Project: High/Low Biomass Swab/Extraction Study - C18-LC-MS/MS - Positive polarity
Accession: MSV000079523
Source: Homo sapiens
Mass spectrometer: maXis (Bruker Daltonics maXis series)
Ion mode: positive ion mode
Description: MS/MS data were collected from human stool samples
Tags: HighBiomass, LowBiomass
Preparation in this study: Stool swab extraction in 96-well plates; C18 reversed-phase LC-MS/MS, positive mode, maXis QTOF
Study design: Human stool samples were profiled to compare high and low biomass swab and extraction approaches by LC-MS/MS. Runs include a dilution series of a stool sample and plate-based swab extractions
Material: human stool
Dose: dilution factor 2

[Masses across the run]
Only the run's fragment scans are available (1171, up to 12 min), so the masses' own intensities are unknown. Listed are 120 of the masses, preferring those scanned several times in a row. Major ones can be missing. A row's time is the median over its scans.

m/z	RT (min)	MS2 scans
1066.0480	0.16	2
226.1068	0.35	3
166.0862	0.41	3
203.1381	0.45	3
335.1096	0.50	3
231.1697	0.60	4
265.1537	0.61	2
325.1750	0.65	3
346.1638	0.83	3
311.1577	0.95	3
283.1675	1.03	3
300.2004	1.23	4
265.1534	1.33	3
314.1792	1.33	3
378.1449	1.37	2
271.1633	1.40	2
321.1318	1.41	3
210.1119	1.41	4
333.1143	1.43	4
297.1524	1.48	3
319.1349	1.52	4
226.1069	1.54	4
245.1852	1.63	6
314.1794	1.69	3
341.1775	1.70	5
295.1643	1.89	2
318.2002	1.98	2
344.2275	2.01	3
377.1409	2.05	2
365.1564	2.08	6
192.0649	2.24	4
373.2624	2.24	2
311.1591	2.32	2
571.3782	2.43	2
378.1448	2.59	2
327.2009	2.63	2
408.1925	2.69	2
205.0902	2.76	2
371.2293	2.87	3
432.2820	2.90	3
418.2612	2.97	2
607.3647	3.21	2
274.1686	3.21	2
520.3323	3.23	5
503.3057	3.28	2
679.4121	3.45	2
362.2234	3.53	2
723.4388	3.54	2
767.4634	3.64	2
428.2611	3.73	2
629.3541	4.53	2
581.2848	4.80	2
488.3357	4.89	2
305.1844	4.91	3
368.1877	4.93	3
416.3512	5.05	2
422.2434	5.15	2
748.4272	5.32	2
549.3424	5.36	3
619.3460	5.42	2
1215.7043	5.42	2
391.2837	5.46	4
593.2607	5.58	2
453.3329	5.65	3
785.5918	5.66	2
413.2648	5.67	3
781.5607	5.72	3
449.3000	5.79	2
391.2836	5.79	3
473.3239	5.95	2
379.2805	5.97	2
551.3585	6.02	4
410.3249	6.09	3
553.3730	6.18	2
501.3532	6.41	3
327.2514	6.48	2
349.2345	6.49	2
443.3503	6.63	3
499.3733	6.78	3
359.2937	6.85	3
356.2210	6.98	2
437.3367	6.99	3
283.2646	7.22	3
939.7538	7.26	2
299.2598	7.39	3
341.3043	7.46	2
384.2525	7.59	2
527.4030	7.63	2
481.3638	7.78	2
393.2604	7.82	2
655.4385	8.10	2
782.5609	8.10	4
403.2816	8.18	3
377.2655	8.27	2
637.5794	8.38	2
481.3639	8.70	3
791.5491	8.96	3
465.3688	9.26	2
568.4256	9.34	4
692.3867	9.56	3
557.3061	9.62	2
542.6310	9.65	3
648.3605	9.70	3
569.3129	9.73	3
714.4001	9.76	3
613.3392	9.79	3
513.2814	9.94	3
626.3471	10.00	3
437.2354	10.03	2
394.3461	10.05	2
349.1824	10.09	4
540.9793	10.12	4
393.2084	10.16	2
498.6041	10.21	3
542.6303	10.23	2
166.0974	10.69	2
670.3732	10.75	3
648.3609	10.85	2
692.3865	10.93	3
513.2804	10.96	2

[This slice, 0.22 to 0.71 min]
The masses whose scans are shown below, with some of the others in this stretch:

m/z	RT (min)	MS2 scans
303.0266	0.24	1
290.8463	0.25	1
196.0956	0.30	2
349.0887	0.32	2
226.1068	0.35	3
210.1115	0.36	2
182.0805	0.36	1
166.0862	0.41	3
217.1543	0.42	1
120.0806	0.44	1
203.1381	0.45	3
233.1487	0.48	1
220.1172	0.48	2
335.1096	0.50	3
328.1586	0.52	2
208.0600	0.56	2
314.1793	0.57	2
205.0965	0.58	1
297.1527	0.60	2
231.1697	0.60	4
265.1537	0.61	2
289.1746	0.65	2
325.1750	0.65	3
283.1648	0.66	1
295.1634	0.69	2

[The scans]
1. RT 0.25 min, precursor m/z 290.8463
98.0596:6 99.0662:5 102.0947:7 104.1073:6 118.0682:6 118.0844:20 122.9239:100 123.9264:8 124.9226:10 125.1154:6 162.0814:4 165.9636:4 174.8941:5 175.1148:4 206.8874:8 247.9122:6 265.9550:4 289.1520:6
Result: Not annotated.

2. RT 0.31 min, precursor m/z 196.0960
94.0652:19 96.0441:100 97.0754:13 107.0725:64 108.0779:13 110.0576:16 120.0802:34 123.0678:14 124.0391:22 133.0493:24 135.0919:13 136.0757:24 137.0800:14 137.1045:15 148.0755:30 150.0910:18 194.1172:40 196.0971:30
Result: Composition C10H14NO3+; not identified further. (p = 0.99).
Assigned peaks:
- 94.0652: C6H8N+
- 96.0441: C5H6NO+
- 107.0725: C7H9N+•
- 120.0802: C8H10N+ (loss of C2H4O3)
- 123.0678: C7H9NO+•
- 124.0391: C6H6NO2+ (loss of C4H8O)
- 136.0757: C8H10NO+ (loss of C2H4O2)
- 148.0755: C9H10NO+ (loss of CH4O2)
- 150.0910: C9H12NO+ (loss of CH2O2)
- 196.0971: C10H14NO3+ precursor

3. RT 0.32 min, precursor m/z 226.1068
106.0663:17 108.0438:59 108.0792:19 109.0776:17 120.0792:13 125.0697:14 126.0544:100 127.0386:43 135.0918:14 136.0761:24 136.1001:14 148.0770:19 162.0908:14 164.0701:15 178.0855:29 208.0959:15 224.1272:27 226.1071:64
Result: C11H16NO4+; most likely C11H15NO4 as [M+H]+. No structure assigned. (p = 0.77).
Possible structures for C11H15NO4 [M+H]+ (probability):
- N-[4-(2,3-dihydroxypropoxy)phenyl]acetamide, CC(=O)Nc1ccc(OCC(O)CO)cc1: 19%
- not listed: 81%
Assigned peaks:
- 108.0438: C6H6NO+
- 126.0544: C6H8NO2+
- 127.0386: C6H7O3+ (loss of C5H9NO)
- 136.0761: C8H10NO+ (loss of C3H6O3)
- 162.0908: C10H12NO+ (loss of CH2O2 + H2O)
- 164.0701: C9H10NO2+ (loss of C2H6O2)
- 178.0855: C10H12NO2+ (loss of CH4O2)
- 208.0959: C11H14NO3+ (loss of H2O)
- 226.1071: C11H16NO4+ precursor

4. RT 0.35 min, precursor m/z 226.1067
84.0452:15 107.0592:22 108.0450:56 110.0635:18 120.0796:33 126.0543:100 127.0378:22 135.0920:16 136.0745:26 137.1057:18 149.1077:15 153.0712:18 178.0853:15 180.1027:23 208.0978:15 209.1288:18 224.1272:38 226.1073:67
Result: C11H16NO4+; most likely C11H15NO4 as [M+H]+. No structure assigned.

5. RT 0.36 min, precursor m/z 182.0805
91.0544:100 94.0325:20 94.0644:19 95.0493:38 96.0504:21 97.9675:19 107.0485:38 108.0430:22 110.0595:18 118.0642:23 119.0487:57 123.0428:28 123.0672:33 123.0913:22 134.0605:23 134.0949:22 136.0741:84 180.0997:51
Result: Composition C9H12NO3+; not identified further. (p = 1.00).
Possible structures for C9H11NO3 [M+H]+ (probability):
- Tyrosine, NC(Cc1ccc(O)cc1)C(=O)O: 14%
- o-Tyrosine, NC(Cc1ccccc1O)C(=O)O: 5%
- 3-Hydroxyphenylalanine, NC(Cc1cccc(O)c1)C(=O)O: 4%
- not listed: 77%
Assigned peaks:
- 91.0544: C7H7+ (loss of C2H5NO3)
- 94.0644: C6H8N+ (loss of C3H4O3)
- 95.0493: C6H7O+ (loss of C3H5NO2)
- 107.0485: C7H7O+ (loss of C2H5NO2)
- 108.0430: C6H6NO+ (loss of C3H6O2)
- 110.0595: C6H8NO+ (loss of C3H4O2)
- 118.0642: C8H8N+ (loss of CH2O2 + H2O)
- 119.0487: C8H7O+ (loss of CH5NO2)
- 123.0428: C7H7O2+ (loss of C2H5NO)
- 123.0672: C7H9NO+•
- 134.0605: C8H8NO+ (loss of CH4O2)

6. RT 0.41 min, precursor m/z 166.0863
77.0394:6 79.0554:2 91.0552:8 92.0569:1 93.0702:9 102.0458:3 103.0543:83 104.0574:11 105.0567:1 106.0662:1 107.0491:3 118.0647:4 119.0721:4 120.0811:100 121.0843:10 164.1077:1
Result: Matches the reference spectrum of Phenylalanine. Formula C9H11NO2, ion [M+H]+, structure NC(Cc1ccccc1)C(=O)O.
Assigned peaks:
- 93.0702: C7H9+ (loss of C2H3NO2)
- 103.0543: C8H7+ (loss of CH5NO2)
- 120.0811: C8H10N+ phenylalanine immonium

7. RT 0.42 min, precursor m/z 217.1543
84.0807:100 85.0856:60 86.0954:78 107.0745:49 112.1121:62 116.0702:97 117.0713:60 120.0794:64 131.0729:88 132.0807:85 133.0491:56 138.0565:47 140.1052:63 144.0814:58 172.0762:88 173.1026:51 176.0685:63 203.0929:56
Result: Tentative composition C10H21N2O3+. This spectrum alone may not be enough to confirm it.

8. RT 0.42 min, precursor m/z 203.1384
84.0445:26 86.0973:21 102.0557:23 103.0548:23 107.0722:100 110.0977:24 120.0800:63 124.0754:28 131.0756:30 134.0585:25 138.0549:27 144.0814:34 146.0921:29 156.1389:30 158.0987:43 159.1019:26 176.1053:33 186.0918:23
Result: Tentative composition C9H19N2O3+. Much of the strong signal is not assigned to this ion.

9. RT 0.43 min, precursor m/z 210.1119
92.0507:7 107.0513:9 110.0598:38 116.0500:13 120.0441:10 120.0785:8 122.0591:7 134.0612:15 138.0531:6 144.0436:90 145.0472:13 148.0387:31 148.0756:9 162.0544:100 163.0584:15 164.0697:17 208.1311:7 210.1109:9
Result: Composition C11H16NO3+; not identified further. (p = 0.99).
Assigned peaks:
- 110.0598: C6H8NO+
- 116.0500: C8H6N+
- 120.0441: C7H6NO+ (loss of C4H10O2)
- 122.0591: C7H8NO+ (loss of C4H8O2)
- 144.0436: C9H6NO+
- 148.0387: C8H6NO2+
- 148.0756: C9H10NO+ (loss of C2H6O2)
- 162.0544: C9H8NO2+
- 164.0697: C9H10NO2+ (loss of C2H6O)
- 210.1109: C11H16NO3+ precursor

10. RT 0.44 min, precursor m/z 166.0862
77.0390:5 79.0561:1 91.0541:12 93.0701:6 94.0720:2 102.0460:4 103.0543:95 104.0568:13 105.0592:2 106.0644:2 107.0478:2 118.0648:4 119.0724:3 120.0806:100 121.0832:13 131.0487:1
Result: C9H11NO2, seen as [M+H]+. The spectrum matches Phenylalanine, NC(Cc1ccccc1)C(=O)O (MSI level 2).
Assigned peaks:
- 91.0541: C7H7+ benzyl/tropylium
- 93.0701: C7H9+ (loss of C2H3NO2)
- 103.0543: C8H7+ (loss of CH5NO2)
- 120.0806: C8H10N+ phenylalanine immonium

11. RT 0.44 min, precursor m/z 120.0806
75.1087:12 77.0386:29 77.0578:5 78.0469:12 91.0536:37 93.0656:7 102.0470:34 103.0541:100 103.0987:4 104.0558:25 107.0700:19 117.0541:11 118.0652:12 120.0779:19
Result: Composition C8H10N+; not identified further. May be an in-source fragment. (p = 0.97).
Assigned peaks:
- 77.0386: C6H5+ (loss of C2H5N)
- 78.0469: C6H6+•
- 91.0536: C7H7+ (loss of CH3N)
- 102.0470: C8H6+•
- 103.0541: C8H7+ (loss of NH3)

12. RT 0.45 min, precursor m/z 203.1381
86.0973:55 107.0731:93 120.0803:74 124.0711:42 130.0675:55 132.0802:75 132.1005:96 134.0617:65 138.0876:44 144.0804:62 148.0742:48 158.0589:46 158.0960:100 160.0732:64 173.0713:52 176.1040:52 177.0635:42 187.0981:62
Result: Tentative composition C9H19N2O3+. A better scan would help confirm this. Much of the strong signal is not assigned to this ion.

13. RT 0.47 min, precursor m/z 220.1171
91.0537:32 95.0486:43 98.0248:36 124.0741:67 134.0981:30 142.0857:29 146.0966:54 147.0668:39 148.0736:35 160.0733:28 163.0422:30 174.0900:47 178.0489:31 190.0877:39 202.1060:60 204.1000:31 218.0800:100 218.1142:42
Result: Tentative composition C9H18NO5+.

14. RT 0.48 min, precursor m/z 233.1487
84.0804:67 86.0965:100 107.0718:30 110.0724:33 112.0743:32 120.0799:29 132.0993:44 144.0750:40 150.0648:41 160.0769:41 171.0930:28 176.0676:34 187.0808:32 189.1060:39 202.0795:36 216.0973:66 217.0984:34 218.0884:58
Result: Tentative composition C10H21N2O4+. Much of the strong signal is not assigned to this ion.

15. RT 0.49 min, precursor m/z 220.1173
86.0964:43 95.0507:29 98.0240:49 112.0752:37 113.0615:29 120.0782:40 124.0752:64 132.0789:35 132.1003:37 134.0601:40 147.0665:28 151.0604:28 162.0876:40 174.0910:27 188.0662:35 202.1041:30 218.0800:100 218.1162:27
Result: Composition C9H18NO5+; not identified further.

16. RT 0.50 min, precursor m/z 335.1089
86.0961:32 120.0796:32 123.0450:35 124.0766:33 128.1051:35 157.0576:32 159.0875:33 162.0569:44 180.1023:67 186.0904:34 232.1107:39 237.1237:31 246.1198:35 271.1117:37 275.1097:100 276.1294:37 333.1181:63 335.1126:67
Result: Fragments with one fitting formula: 120.0796 C8H10N+, 86.0961 C5H12N+.

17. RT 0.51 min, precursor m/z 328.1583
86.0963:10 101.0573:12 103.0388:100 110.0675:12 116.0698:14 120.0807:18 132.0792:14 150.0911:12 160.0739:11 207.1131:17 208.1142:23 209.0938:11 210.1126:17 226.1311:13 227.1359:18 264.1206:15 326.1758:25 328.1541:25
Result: Fragments with one fitting formula: 150.0911 C9H12NO+, 120.0807 C8H10N+, 116.0698 C5H10NO2+, 103.0388 C4H7O3+, 86.0963 C5H12N+.

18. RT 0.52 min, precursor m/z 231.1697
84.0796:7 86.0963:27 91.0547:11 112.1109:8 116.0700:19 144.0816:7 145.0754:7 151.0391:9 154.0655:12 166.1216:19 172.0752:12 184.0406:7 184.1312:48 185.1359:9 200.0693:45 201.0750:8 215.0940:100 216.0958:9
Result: Tentative composition C11H23N2O3+. This spectrum alone may not be enough to confirm it. Much of the strong signal is not assigned to this ion.

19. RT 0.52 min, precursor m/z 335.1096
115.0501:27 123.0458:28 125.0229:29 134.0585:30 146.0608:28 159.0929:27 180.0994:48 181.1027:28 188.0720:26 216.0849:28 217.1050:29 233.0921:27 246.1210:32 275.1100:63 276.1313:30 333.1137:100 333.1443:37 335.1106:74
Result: Fragments with one fitting formula: 125.0229 C6H5O3+, 115.0501 C4H7N2O2+.

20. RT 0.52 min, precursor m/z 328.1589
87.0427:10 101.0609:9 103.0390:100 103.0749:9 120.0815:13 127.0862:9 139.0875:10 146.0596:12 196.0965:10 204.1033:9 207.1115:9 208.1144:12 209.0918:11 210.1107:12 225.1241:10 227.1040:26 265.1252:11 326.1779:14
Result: Fragments with one fitting formula: 127.0862 C6H11N2O+, 103.0749 C5H11O2+, 103.0390 C4H7O3+. Ranked ion formulas (unconfirmed): C12H26NO9+, score 0.10.

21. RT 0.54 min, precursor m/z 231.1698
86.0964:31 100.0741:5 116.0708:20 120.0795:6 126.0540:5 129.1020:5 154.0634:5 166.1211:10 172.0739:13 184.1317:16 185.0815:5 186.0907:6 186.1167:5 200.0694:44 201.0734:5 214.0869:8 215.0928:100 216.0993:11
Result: Tentative composition C11H23N2O3+. This spectrum alone may not be enough to confirm it. Much of the strong signal is not assigned to this ion.

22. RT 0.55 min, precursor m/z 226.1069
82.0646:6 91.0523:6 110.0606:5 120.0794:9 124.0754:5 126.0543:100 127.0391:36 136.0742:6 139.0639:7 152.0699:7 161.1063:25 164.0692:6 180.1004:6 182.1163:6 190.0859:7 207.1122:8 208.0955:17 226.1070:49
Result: Composition C11H16NO4+; not identified further. (p = 0.98).
Assigned peaks:
- 82.0646: C5H8N+
- 110.0606: C6H8NO+
- 120.0794: C8H10N+
- 124.0754: C7H10NO+
- 126.0543: C6H8NO2+
- 127.0391: C6H7O3+ (loss of C5H9NO)
- 136.0742: C8H10NO+ (loss of C3H6O3)
- 152.0699: C8H10NO2+ (loss of C3H6O2)
- 164.0692: C9H10NO2+ (loss of C2H6O2)
- 180.1004: C10H14NO2+ (loss of CH2O2)
- 182.1163: C10H16NO2+ (loss of CO2)
- 190.0859: C11H12NO2+ (loss of 2 H2O)
- 208.0955: C11H14NO3+ (loss of H2O)
- 226.1070: C11H16NO4+ precursor

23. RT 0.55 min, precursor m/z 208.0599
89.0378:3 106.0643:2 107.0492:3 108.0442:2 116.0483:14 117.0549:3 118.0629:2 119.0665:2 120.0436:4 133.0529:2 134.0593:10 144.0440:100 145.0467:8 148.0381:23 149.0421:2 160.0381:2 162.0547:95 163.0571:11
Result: C10H10NO4+; most likely C10H9NO4 as [M+H]+. No structure assigned. (p = 0.98).
Possible structures for C10H9NO4 [M+H]+ (probability):
- 2-(7-hydroxy-2-oxo-1,3-dihydroindol-3-yl)acetic acid, O=C(O)CC1C(=O)Nc2c(O)cccc21: 14%
- 2-(6-hydroxy-2-oxo-1,3-dihydroindol-3-yl)acetic acid, O=C(O)CC1C(=O)Nc2cc(O)ccc21: 5%
- 2-(5-hydroxy-2-oxo-1,3-dihydroindol-3-yl)acetic acid, O=C(O)CC1C(=O)Nc2ccc(O)cc21 (in silico): 3%
- not listed: 78%
Assigned peaks:
- 116.0483: C8H6N+ (loss of C2H4O4)
- 134.0593: C8H8NO+ (loss of C2H2O3)
- 144.0440: C9H6NO+ (loss of CH2O2 + H2O)
- 148.0381: C8H6NO2+ (loss of C2H4O2)
- 162.0547: C9H8NO2+ (loss of CH2O2)

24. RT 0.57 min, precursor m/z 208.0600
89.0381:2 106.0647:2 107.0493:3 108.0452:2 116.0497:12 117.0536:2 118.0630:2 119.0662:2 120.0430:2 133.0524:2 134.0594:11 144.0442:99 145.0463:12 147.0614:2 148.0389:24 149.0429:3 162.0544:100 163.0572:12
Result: C10H10NO4+; most likely C10H9NO4 as [M+H]+. No structure assigned. (p = 0.98). Likely class: Indoles and derivatives.
Possible structures for C10H9NO4 [M+H]+ (probability):
- 2-(7-hydroxy-2-oxo-1,3-dihydroindol-3-yl)acetic acid, O=C(O)CC1C(=O)Nc2c(O)cccc21: 14%
- 2-(6-hydroxy-2-oxo-1,3-dihydroindol-3-yl)acetic acid, O=C(O)CC1C(=O)Nc2cc(O)ccc21: 5%
- 2-(5-hydroxy-2-oxo-1,3-dihydroindol-3-yl)acetic acid, O=C(O)CC1C(=O)Nc2ccc(O)cc21 (in silico): 3%
- not listed: 78%
Assigned peaks:
- 116.0497: C8H6N+ (loss of C2H4O4)
- 134.0594: C8H8NO+ (loss of C2H2O3)
- 144.0442: C9H6NO+ (loss of CH2O2 + H2O)
- 148.0389: C8H6NO2+ (loss of C2H4O2)
- 162.0544: C9H8NO2+ (loss of CH2O2)

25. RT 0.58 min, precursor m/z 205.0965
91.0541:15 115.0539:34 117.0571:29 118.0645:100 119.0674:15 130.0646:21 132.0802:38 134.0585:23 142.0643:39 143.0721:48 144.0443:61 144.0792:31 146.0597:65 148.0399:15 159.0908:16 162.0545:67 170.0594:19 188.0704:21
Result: Tentative: Tryptophan (C11H12N2O2, [M+H]+), NC(Cc1c[nH]c2ccccc12)C(=O)O, or a close isomer.
Assigned peaks:
- 91.0541: C7H7+
- 115.0539: C9H7+ (loss of C2H6N2O2)
- 117.0571: C8H7N+•
- 118.0645: C8H8N+ (loss of C3H5NO2)
- 130.0646: C9H8N+ (loss of C2H5NO2)
- 132.0802: C9H10N+ (loss of C2H3NO2)
- 142.0643: C10H8N+ (loss of CH5NO2)
- 143.0721: C10H9N+•
- 146.0597: C9H8NO+ (loss of C2H5NO)
- 159.0908: C10H11N2+ (loss of CH2O2)
- 170.0594: C11H8NO+ (loss of H2O + NH3)
- 188.0704: C11H10NO2+ (loss of NH3)

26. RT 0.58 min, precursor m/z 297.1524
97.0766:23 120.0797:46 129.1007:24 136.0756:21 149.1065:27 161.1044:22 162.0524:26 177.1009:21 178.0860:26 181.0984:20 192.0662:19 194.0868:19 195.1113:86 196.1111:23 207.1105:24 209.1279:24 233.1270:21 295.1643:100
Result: Unknown.

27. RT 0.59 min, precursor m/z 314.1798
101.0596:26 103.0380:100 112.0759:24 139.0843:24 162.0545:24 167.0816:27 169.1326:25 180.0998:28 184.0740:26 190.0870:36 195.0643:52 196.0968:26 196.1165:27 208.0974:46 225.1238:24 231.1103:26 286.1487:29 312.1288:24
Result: Mass differences fit C2H4 to 286.1487. Fragments with one fitting formula: 112.0759 C6H10NO+, 103.0380 C4H7O3+, 101.0596 C5H9O2+.

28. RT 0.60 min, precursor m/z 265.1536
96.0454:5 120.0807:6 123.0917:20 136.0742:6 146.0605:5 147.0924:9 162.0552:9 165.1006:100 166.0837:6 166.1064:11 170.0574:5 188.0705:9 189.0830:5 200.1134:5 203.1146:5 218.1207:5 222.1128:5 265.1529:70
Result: Tentative composition C14H21N2O3+.

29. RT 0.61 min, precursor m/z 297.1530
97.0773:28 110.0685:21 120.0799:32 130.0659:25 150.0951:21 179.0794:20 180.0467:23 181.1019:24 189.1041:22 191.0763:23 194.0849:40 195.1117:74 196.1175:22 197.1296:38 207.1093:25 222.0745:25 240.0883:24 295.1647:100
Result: Fragments with one fitting formula: 120.0799 C8H10N+.

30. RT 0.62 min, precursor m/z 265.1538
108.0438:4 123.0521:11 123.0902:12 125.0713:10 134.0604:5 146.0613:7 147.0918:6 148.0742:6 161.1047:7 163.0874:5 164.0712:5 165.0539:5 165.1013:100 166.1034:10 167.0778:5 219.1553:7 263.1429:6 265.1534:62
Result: Tentative composition C14H21N2O3+. (p = 0.85).
Assigned peaks:
- 108.0438: C6H6NO+
- 123.0902: C7H11N2+
- 125.0713: C6H9N2O+
- 134.0604: C8H8NO+
- 147.0918: C9H11N2+
- 148.0742: C9H10NO+
- 165.0539: C9H9O3+
- 165.1013: C9H13N2O+
- 265.1534: C14H21N2O3+ precursor

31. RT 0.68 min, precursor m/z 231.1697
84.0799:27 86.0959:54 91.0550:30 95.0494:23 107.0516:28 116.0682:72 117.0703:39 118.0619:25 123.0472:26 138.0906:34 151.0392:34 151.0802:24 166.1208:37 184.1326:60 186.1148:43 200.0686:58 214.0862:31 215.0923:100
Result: Tentative composition C11H23N2O3+. This spectrum alone may not be enough to confirm it. Much of the strong signal is not assigned to this ion.

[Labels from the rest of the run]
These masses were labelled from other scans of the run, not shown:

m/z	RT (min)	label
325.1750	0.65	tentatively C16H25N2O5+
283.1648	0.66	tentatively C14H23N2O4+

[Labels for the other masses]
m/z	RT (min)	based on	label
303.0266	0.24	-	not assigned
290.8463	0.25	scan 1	not assigned
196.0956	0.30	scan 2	C10H14NO3+
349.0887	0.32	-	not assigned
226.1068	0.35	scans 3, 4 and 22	probably C11H15NO4 [M+H]+
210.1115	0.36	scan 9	C11H16NO3+
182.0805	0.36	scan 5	C9H12NO3+
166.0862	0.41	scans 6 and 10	putatively Phenylalanine, C9H11NO2 [M+H]+
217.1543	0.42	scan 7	tentatively C10H21N2O3+
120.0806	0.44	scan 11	probably C8H10N+
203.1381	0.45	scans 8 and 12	tentatively C9H19N2O3+ (the spectrum may be mixed)
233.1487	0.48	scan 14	tentatively C10H21N2O4+ (the spectrum may be mixed)
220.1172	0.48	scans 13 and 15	tentatively C9H18NO5+
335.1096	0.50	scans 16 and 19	not assigned
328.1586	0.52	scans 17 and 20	not assigned
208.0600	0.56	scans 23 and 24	probably C10H9NO4 [M+H]+
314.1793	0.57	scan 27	not assigned
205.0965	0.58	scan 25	tentatively Tryptophan or an isomer, C11H12N2O2 [M+H]+
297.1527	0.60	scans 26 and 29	not assigned
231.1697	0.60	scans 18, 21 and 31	tentatively C11H23N2O3+ (the spectrum may be mixed)
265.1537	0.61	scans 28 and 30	tentatively C14H21N2O3+
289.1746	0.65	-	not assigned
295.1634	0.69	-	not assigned